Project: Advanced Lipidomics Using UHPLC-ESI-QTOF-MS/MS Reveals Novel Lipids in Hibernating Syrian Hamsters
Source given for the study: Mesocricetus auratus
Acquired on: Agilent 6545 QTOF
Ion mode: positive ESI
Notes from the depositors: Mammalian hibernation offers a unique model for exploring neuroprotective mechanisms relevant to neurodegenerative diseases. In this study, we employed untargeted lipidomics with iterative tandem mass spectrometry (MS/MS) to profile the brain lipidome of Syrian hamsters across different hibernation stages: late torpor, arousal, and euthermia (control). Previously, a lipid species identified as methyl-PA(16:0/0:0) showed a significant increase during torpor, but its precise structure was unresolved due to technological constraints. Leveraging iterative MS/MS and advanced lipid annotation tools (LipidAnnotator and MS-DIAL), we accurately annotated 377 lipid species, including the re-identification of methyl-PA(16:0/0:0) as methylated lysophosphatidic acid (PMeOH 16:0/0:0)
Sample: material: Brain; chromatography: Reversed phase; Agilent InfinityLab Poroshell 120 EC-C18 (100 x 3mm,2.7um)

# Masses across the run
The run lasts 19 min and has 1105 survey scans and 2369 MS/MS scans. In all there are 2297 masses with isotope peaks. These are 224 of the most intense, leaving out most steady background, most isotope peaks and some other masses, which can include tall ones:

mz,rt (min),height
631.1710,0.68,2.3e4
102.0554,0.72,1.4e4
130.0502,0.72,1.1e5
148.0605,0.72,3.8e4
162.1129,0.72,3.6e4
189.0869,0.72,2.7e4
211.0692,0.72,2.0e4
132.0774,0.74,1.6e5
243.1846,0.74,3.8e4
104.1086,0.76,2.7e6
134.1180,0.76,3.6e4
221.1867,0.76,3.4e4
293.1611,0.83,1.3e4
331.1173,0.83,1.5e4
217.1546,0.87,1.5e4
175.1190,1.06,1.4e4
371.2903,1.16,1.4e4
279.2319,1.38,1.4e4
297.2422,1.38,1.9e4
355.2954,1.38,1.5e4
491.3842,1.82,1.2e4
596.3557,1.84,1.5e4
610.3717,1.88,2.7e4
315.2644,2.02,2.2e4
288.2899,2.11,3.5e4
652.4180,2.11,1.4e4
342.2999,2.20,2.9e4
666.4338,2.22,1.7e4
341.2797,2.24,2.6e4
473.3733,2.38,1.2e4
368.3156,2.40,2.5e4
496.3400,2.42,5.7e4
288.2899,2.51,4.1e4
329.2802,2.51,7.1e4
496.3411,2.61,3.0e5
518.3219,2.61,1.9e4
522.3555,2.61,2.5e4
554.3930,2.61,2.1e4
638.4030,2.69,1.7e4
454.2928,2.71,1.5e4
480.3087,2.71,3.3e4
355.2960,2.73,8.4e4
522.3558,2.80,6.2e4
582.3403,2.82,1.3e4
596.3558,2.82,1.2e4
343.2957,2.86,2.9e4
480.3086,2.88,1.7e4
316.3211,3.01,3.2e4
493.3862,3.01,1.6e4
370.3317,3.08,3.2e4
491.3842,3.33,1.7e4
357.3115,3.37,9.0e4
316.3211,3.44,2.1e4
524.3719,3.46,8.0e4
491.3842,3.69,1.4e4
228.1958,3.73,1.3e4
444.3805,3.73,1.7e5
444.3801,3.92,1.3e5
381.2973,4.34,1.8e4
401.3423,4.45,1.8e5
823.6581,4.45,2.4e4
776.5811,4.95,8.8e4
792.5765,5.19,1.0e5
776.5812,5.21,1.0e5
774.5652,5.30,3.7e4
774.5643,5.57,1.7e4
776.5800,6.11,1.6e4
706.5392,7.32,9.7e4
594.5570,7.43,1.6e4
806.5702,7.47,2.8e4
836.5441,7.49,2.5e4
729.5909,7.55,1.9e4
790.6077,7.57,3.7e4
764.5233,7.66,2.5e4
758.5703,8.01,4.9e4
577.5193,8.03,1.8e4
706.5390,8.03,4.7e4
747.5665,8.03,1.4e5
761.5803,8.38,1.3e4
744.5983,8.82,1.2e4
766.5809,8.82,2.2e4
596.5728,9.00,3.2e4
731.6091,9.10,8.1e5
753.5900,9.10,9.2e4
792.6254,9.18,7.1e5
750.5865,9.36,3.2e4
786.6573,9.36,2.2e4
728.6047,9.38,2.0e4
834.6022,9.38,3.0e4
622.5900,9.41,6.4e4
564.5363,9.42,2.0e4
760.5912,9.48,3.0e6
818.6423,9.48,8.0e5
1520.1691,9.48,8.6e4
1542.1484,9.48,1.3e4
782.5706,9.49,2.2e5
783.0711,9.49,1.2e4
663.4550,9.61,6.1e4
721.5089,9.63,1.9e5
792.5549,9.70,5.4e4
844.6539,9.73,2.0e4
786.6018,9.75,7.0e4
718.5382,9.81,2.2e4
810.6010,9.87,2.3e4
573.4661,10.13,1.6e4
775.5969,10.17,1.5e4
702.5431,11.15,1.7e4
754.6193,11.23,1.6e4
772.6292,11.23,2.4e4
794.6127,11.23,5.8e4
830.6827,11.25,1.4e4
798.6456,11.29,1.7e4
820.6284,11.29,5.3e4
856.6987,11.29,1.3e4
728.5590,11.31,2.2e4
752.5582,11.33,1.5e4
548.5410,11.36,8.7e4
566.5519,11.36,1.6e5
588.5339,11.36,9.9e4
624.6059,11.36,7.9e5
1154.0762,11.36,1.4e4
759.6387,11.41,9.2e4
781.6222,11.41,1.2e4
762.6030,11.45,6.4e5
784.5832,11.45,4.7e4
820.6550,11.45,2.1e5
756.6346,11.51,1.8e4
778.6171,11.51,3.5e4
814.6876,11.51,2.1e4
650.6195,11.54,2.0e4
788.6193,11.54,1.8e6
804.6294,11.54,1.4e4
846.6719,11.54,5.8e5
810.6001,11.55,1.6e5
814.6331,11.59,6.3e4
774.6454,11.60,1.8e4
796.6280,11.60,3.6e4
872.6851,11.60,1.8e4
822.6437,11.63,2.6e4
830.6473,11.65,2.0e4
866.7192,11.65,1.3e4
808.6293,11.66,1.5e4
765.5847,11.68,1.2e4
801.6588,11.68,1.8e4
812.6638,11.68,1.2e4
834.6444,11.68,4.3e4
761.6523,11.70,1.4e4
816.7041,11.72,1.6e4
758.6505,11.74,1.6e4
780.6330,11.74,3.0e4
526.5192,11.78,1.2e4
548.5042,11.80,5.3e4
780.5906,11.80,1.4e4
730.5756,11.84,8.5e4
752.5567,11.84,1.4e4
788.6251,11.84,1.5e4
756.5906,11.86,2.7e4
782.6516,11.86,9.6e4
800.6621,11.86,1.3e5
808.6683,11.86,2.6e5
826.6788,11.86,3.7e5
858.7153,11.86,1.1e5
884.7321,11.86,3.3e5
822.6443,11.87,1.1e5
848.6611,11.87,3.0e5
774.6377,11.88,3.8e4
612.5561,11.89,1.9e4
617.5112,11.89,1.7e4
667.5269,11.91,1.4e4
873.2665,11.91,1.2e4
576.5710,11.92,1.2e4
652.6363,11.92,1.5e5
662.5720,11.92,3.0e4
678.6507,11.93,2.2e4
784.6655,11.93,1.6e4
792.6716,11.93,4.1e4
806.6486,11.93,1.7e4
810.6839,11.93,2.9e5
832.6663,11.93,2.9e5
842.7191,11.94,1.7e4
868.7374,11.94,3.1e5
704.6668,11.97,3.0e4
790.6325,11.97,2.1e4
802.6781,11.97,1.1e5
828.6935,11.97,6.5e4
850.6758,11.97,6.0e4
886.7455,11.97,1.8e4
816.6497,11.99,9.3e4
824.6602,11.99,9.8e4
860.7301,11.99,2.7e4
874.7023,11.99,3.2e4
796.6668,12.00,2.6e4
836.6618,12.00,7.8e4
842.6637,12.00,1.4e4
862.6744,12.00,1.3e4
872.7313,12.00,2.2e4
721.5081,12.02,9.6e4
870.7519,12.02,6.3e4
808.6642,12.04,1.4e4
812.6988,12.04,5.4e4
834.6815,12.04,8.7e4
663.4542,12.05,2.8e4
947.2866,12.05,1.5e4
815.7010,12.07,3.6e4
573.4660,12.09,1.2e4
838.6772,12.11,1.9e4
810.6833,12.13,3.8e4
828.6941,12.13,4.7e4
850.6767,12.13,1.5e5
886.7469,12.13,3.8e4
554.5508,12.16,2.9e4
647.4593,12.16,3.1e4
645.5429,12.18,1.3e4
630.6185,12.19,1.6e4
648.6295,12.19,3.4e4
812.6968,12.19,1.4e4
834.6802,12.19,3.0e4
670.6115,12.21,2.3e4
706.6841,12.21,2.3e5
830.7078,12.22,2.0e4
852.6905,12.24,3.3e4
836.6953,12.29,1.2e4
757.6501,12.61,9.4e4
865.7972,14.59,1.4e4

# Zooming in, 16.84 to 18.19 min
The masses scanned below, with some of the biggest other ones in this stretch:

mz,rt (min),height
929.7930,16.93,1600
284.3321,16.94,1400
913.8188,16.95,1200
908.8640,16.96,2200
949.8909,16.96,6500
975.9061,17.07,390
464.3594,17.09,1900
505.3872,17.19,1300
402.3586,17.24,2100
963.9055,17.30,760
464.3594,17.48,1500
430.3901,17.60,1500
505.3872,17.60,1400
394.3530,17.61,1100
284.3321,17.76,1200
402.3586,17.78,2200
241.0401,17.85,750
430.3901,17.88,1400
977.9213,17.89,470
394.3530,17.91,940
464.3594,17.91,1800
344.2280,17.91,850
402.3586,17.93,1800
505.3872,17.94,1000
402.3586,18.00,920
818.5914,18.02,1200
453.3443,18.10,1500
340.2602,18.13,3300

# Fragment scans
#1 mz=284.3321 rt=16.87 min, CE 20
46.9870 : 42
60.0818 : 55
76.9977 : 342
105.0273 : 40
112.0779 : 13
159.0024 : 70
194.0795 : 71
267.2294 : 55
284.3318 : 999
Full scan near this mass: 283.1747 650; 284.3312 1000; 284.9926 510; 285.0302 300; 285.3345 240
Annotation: Ion C19H42N+, likely [M]+ of C19H42N; structure open.

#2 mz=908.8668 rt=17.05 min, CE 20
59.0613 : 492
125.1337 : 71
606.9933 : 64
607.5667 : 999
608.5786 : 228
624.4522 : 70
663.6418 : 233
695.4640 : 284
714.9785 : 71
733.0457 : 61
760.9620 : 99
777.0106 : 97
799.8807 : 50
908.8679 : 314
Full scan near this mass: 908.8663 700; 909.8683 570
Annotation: Lipid: TG 54:0 (C57H110O6, [M+NH4]+). Only the total of carbons and double bonds is known.
Peak assignments:
607.5667: C39H75O4+
908.8679: C57H114NO6+ precursor

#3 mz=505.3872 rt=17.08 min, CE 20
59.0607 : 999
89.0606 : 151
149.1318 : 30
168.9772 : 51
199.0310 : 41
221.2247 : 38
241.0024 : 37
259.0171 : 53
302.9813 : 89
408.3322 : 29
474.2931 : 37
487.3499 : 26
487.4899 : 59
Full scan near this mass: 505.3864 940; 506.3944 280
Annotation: Best ion formula, uncertain: C26H53N2O7+. Another ion of the same compound would help confirm this. Confidence 0.59.
Peak assignments:
59.0607: C2H7N2+

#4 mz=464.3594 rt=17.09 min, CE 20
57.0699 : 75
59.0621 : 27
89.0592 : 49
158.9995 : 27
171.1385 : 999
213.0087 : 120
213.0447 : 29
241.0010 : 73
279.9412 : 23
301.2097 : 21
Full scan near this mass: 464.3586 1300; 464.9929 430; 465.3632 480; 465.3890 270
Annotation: Tentatively Tetraethylene glycol di(2-ethylhexanoate), CCCCC(CC)C(=O)OCCOCCOCCOCCOC(=O)C(CC)CCCC (C24H46O7, [M+NH4]+). Confidence 0.66.
Peak assignments:
57.0699: C4H9+
171.1385: C10H19O2+
Chance of each structure for C24H46O7 [M+NH4]+:
Tetraethylene glycol di(2-ethylhexanoate), CCCCC(CC)C(=O)OCCOCCOCCOCCOC(=O)C(CC)CCCC: 66%
2-[2-[2-(2-octanoyloxyethoxy)ethoxy]ethoxy]ethyl octanoate, CCCCCCCC(=O)OCCOCCOCCOCCOC(=O)CCCCCCC: 4%
CCCCCCCC(=O)OCCOCCOCCOCCOC(=O)C(CC)CCCC: 3%
something else: 27%

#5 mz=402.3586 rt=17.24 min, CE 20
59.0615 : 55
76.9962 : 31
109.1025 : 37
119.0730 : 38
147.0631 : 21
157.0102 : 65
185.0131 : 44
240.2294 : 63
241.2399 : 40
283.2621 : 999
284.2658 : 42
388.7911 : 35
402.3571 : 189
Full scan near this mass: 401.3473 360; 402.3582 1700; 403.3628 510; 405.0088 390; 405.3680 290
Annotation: Best ion formula, uncertain: C23H48NO4+. This spectrum alone may not be enough to confirm it. Confidence 0.70.
Peak assignments:
283.2621: C18H35O2+
402.3571: C23H48NO4+ precursor
Chance of each structure for C23H48NO4 [M]+:
2-hexadecanoyloxyethyl-bis(2-hydroxyethyl)-methylazanium, CCCCCCCCCCCCCCCC(=O)OCC[N+](C)(CCO)CCO: 43%
something else: 57%

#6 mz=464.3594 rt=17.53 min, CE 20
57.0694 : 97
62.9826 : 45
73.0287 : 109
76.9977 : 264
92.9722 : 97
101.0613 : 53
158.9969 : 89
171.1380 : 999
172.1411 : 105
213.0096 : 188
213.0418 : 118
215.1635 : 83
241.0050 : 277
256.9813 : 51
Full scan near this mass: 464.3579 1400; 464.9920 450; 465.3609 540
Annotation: Tentatively Tetraethylene glycol di(2-ethylhexanoate), CCCCC(CC)C(=O)OCCOCCOCCOCCOC(=O)C(CC)CCCC (C24H46O7, [M+NH4]+). Confidence 0.64.
Peak assignments:
57.0694: C4H9+
73.0287: C3H5O2+
171.1380: C10H19O2+
215.1635: C12H23O3+
Chance of each structure for C24H46O7 [M+NH4]+:
Tetraethylene glycol di(2-ethylhexanoate), CCCCC(CC)C(=O)OCCOCCOCCOCCOC(=O)C(CC)CCCC: 64%
2-[2-[2-(2-octanoyloxyethoxy)ethoxy]ethoxy]ethyl octanoate, CCCCCCCC(=O)OCCOCCOCCOCCOC(=O)CCCCCCC: 4%
CCCCCCCC(=O)OCCOCCOCCOCCOC(=O)C(CC)CCCC: 3%
something else: 29%

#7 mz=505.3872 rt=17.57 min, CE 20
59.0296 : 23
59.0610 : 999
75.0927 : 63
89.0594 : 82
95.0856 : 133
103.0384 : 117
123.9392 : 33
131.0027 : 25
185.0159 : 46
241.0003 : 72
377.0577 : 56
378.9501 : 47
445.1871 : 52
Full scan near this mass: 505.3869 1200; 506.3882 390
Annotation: Best ion formula, uncertain: C26H53N2O7+. Another ion of the same compound would help confirm this. Confidence 0.81.
Peak assignments:
59.0610: C2H7N2+
95.0856: C7H11+
103.0384: C4H7O3+

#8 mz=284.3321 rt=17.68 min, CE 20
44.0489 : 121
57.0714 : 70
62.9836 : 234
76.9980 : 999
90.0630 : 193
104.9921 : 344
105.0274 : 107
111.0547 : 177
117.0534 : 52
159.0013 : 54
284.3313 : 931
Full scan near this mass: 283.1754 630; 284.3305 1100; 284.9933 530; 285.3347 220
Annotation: Best ion formula, uncertain: C19H42N+. A better scan would help confirm this. Some main peaks are unassigned, so the spectrum may be mixed.

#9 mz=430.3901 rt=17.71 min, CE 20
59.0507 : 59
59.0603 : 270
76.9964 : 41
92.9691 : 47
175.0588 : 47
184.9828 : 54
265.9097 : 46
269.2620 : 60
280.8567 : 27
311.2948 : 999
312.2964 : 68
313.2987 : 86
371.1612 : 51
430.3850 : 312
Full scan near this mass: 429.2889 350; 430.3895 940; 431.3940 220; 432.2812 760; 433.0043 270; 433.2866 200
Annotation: Fragments with one fitting formula: 59.0603 C2H7N2+. Ranked ion formulas (unconfirmed): C25H52NO4+ 0.33.

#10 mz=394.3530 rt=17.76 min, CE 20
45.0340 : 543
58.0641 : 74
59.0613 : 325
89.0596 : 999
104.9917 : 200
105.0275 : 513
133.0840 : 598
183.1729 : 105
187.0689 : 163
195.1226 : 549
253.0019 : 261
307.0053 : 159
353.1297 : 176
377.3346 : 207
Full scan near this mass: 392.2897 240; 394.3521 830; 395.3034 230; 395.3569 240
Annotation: Fragments with one fitting formula: 89.0596 C4H9O2+, 45.0340 C2H5O+.

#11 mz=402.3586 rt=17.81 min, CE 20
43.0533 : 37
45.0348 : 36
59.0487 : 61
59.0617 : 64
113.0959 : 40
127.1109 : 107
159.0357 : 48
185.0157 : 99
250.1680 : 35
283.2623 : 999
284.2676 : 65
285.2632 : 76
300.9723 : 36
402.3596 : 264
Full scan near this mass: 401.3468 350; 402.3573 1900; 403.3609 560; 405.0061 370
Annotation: Fragments with one fitting formula: 59.0487 C3H7O+. Ranked ion formulas (unconfirmed): C23H48NO4+ 0.31.

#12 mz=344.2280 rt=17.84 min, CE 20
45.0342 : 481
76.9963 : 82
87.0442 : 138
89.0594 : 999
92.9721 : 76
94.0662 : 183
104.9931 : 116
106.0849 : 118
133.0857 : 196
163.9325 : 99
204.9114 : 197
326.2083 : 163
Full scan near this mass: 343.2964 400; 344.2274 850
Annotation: Fragments with one fitting formula: 133.0857 C6H13O3+, 89.0594 C4H9O2+, 87.0442 C4H7O2+.

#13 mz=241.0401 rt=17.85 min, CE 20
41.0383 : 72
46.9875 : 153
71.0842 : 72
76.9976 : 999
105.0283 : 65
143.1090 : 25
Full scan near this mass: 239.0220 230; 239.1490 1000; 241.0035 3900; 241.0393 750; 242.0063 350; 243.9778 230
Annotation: Fragments with one fitting formula: 41.0383 C3H5+. Ranked ion formulas (unconfirmed): C8H9N4O3S+ 0.17. The spectrum may be mixed.

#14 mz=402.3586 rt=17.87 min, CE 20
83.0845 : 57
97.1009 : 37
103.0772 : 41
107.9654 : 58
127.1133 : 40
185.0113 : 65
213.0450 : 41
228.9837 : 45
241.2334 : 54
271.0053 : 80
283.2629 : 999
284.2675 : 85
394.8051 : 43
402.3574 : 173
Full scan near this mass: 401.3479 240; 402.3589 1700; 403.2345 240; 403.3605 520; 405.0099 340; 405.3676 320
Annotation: Best ion formula, uncertain: C23H48NO4+. This spectrum alone may not be enough to confirm it. Confidence 0.71.
Peak assignments:
83.0845: C6H11+
283.2629: C18H35O2+
402.3574: C23H48NO4+ precursor
Chance of each structure for C23H48NO4 [M]+:
2-hexadecanoyloxyethyl-bis(2-hydroxyethyl)-methylazanium, CCCCCCCCCCCCCCCC(=O)OCC[N+](C)(CCO)CCO: 43%
something else: 57%

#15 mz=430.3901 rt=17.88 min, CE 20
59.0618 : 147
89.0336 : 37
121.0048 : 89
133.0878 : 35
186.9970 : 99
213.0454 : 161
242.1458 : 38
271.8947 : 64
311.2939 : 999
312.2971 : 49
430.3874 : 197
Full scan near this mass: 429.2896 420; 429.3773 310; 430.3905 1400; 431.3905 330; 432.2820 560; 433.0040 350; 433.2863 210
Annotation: Ranked ion formulas (unconfirmed): C25H52NO4+ 0.17.

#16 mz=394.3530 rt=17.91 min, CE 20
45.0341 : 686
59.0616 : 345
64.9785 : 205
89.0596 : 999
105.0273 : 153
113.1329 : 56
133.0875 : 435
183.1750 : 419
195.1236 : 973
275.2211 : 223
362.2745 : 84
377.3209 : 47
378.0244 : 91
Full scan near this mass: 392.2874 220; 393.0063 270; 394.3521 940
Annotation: Best ion formula, uncertain: C21H48NO5+. This spectrum alone may not be enough to confirm it.

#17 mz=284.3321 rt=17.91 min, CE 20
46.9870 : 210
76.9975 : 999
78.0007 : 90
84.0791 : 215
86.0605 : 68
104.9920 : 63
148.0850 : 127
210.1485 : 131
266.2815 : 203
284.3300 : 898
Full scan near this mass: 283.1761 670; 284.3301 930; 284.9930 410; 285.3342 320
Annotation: Best ion formula, uncertain: C19H42N+. A better scan would help confirm this. Some main peaks are unassigned, so the spectrum may be mixed.

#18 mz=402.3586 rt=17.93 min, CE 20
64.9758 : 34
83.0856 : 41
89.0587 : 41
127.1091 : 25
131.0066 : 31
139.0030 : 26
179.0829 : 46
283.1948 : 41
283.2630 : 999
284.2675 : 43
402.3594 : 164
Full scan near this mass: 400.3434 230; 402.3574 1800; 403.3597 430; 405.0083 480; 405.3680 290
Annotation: Best ion formula, uncertain: C23H48NO4+. This spectrum alone may not be enough to confirm it. Confidence 0.66.
Peak assignments:
83.0856: C6H11+
283.2630: C18H35O2+
402.3594: C23H48NO4+ precursor
Chance of each structure for C23H48NO4 [M]+:
2-hexadecanoyloxyethyl-bis(2-hydroxyethyl)-methylazanium, CCCCCCCCCCCCCCCC(=O)OCC[N+](C)(CCO)CCO: 43%
something else: 57%

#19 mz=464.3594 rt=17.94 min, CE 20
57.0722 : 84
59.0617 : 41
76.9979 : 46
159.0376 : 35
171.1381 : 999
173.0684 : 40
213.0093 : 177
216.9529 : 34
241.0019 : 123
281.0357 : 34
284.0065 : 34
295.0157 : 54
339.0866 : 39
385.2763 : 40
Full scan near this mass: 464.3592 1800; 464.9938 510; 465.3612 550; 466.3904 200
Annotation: Tentatively Tetraethylene glycol di(2-ethylhexanoate), CCCCC(CC)C(=O)OCCOCCOCCOCCOC(=O)C(CC)CCCC (C24H46O7, [M+NH4]+). Confidence 0.65.
Peak assignments:
171.1381: C10H19O2+
Chance of each structure for C24H46O7 [M+NH4]+:
Tetraethylene glycol di(2-ethylhexanoate), CCCCC(CC)C(=O)OCCOCCOCCOCCOC(=O)C(CC)CCCC: 65%
2-[2-[2-(2-octanoyloxyethoxy)ethoxy]ethoxy]ethyl octanoate, CCCCCCCC(=O)OCCOCCOCCOCCOC(=O)CCCCCCC: 4%
CCCCCCCC(=O)OCCOCCOCCOCCOC(=O)C(CC)CCCC: 3%
something else: 28%

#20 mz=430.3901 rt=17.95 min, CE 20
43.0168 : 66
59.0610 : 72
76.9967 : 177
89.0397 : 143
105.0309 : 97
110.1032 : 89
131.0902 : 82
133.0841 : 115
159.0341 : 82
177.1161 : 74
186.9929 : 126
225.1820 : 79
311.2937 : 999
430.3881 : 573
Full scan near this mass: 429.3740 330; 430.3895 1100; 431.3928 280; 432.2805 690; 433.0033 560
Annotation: Best ion formula, uncertain: C25H52NO4+. Confidence 0.55.
Peak assignments:
311.2937: C20H39O2+
430.3881: C25H52NO4+ precursor

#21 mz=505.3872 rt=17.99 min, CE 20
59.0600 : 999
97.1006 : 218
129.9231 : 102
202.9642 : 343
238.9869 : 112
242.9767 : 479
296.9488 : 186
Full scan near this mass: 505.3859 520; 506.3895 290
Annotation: Fragments with one fitting formula: 97.1006 C7H13+, 59.0600 C2H7N2+.

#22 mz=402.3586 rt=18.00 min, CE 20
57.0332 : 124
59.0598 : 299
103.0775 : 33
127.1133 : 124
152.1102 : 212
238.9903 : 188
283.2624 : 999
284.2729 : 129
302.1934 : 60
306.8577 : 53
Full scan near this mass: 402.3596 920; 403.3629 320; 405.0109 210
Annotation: Fragments with one fitting formula: 59.0598 C2H7N2+, 57.0332 C3H5O+. Ranked ion formulas (unconfirmed): C23H48NO4+ 0.44.

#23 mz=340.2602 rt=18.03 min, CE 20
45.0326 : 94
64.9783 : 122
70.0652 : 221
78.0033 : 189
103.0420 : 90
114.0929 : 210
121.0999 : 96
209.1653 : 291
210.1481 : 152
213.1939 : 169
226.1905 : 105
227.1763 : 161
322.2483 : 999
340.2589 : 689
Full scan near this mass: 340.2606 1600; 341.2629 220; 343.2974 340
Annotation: Ion C18H34N3O3+, likely [M+H]+ of C18H33N3O3; structure open. Confidence 0.79.
Peak assignments:
45.0326: C2H5O+
70.0652: C4H8N+
209.1653: C12H21N2O+
210.1481: C12H20NO2+
226.1905: C12H24N3O+
322.2483: C18H32N3O2+ loss of H2O
340.2589: C18H34N3O3+ precursor
Chance of each structure for C18H33N3O3 [M+H]+:
O=C1CCCCCNC(=O)CCCCCNC(=O)CCCCCN1: 20%
O=C1CCCCCNC(=O)CCCCC(=O)NCCCCCCN1 (in silico): 15%
something else: 65%

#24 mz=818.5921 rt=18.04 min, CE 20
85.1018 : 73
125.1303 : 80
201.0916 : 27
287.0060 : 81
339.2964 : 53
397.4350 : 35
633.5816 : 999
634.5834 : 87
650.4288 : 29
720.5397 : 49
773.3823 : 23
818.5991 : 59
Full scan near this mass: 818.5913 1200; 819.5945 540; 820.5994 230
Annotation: Lipid: PS 38:1 (C44H84NO10P, [M+H]+).
Peak assignments:
85.1018: C6H13+
633.5816: C41H77O4+
818.5991: C44H85NO10P+ precursor

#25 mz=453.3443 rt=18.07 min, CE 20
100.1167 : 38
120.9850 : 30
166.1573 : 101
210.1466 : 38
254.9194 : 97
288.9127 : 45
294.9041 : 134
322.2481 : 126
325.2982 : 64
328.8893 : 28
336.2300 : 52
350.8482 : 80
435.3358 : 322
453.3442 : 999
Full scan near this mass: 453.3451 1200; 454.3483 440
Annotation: The ion is C24H45N4O4+. A better scan would help confirm this.

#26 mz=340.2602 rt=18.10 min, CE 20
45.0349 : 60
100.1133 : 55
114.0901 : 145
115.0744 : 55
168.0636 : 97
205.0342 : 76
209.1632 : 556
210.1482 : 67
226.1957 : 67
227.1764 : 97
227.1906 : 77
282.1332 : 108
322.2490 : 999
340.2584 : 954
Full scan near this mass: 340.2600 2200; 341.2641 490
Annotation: [M+H]+ of C18H33N3O3, probably O=C1CCCCCNC(=O)CCCCCNC(=O)CCCCCN1. A better scan would help confirm this. Confidence 0.71.
Peak assignments:
115.0744: C6H11O2+
210.1482: C12H20NO2+
322.2490: C18H32N3O2+ loss of H2O
340.2584: C18H34N3O3+ precursor
Chance of each structure for C18H33N3O3 [M+H]+:
O=C1CCCCCNC(=O)CCCCCNC(=O)CCCCCN1: 71%
something else: 29%

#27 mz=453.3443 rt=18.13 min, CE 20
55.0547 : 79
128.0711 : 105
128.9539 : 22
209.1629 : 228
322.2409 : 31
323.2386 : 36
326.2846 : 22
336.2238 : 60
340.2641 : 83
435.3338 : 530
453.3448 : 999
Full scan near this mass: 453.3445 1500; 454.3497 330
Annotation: The ion is C24H45N4O4+. Confidence 0.99.
Peak assignments:
55.0547: C4H7+
128.0711: C6H10NO2+
326.2846: C23H36N+
340.2641: C23H34NO+
435.3338: C24H43N4O3+ loss of H2O
453.3448: C24H45N4O4+ precursor

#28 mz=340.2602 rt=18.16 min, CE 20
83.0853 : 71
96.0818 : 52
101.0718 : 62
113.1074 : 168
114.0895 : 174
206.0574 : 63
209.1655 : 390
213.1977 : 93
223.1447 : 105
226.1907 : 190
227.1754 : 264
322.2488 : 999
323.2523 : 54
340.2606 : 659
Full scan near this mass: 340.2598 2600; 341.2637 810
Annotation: The ion is C18H34N3O3+. Confidence 1.00.
Peak assignments:
83.0853: C6H11+
101.0718: C4H9N2O+
113.1074: C6H13N2+
209.1655: C12H21N2O+
223.1447: C12H19N2O2+
226.1907: C12H24N3O+
227.1754: C12H23N2O2+
322.2488: C18H32N3O2+ loss of H2O
340.2606: C18H34N3O3+ precursor

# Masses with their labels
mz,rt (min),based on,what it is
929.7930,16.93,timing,probably [M+K]+ of the molecule that gives 908.8640 (TG 54:0)
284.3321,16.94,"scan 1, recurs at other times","probably C19H42N [M]+ (perhaps background, or a peak's tail)"
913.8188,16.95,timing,probably [M+Na]+ of the molecule that gives 908.8640 (TG 54:0)
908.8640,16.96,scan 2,"TG 54:0, C57H110O6 [M+NH4]+"
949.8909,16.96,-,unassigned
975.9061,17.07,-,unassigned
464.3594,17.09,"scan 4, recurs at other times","tentatively Tetraethylene glycol di(2-ethylhexanoate), C24H46O7 [M+NH4]+, usually a lab contaminant (perhaps background, or a peak's tail)"
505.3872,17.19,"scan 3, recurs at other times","tentatively C26H53N2O7+ (perhaps background, or a peak's tail)"
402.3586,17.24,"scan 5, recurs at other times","tentatively C23H48NO4+ (perhaps background, or a peak's tail)"
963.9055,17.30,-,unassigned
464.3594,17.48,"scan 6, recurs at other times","tentatively Tetraethylene glycol di(2-ethylhexanoate), C24H46O7 [M+NH4]+, usually a lab contaminant (perhaps background, or a peak's tail)"
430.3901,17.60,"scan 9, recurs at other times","unassigned (perhaps background, or a peak's tail)"
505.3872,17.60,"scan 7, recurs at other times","tentatively C26H53N2O7+ (perhaps background, or a peak's tail)"
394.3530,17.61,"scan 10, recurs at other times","unassigned (perhaps background, or a peak's tail)"
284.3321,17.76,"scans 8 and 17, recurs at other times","tentatively C19H42N+ (the spectrum may be mixed) (perhaps background, or a peak's tail)"
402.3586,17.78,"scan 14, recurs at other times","tentatively C23H48NO4+ (perhaps background, or a peak's tail)"
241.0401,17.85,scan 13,unassigned
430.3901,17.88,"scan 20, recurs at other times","tentatively C25H52NO4+ (perhaps background, or a peak's tail)"
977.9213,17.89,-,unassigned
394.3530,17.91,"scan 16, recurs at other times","tentatively C21H48NO5+ (perhaps background, or a peak's tail)"
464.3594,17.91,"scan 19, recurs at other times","tentatively Tetraethylene glycol di(2-ethylhexanoate), C24H46O7 [M+NH4]+, usually a lab contaminant (perhaps background, or a peak's tail)"
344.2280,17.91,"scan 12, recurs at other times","unassigned (perhaps background, or a peak's tail)"
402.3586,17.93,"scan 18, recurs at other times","tentatively C23H48NO4+ (perhaps background, or a peak's tail)"
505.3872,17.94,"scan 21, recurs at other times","unassigned (perhaps background, or a peak's tail)"
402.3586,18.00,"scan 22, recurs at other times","unassigned (perhaps background, or a peak's tail)"
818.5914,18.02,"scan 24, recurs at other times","PS 38:1, C44H84NO10P [M+H]+ (perhaps background, or a peak's tail)"
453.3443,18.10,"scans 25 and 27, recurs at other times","probably C24H45N4O4+ (perhaps background, or a peak's tail)"
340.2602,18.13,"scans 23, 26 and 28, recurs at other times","likely O=C1CCCCCNC(=O)CCCCCNC(=O)CCCCCN1, C18H33N3O3 [M+H]+, usually a lab contaminant (perhaps background, or a peak's tail)"

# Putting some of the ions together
- At 16.96 min, 3 masses probably come from one molecule, TG 54:0 (C57H110O6): 908.8640 [M+NH4]+, 913.8188 [M+Na]+ and 929.7930 [M+K]+.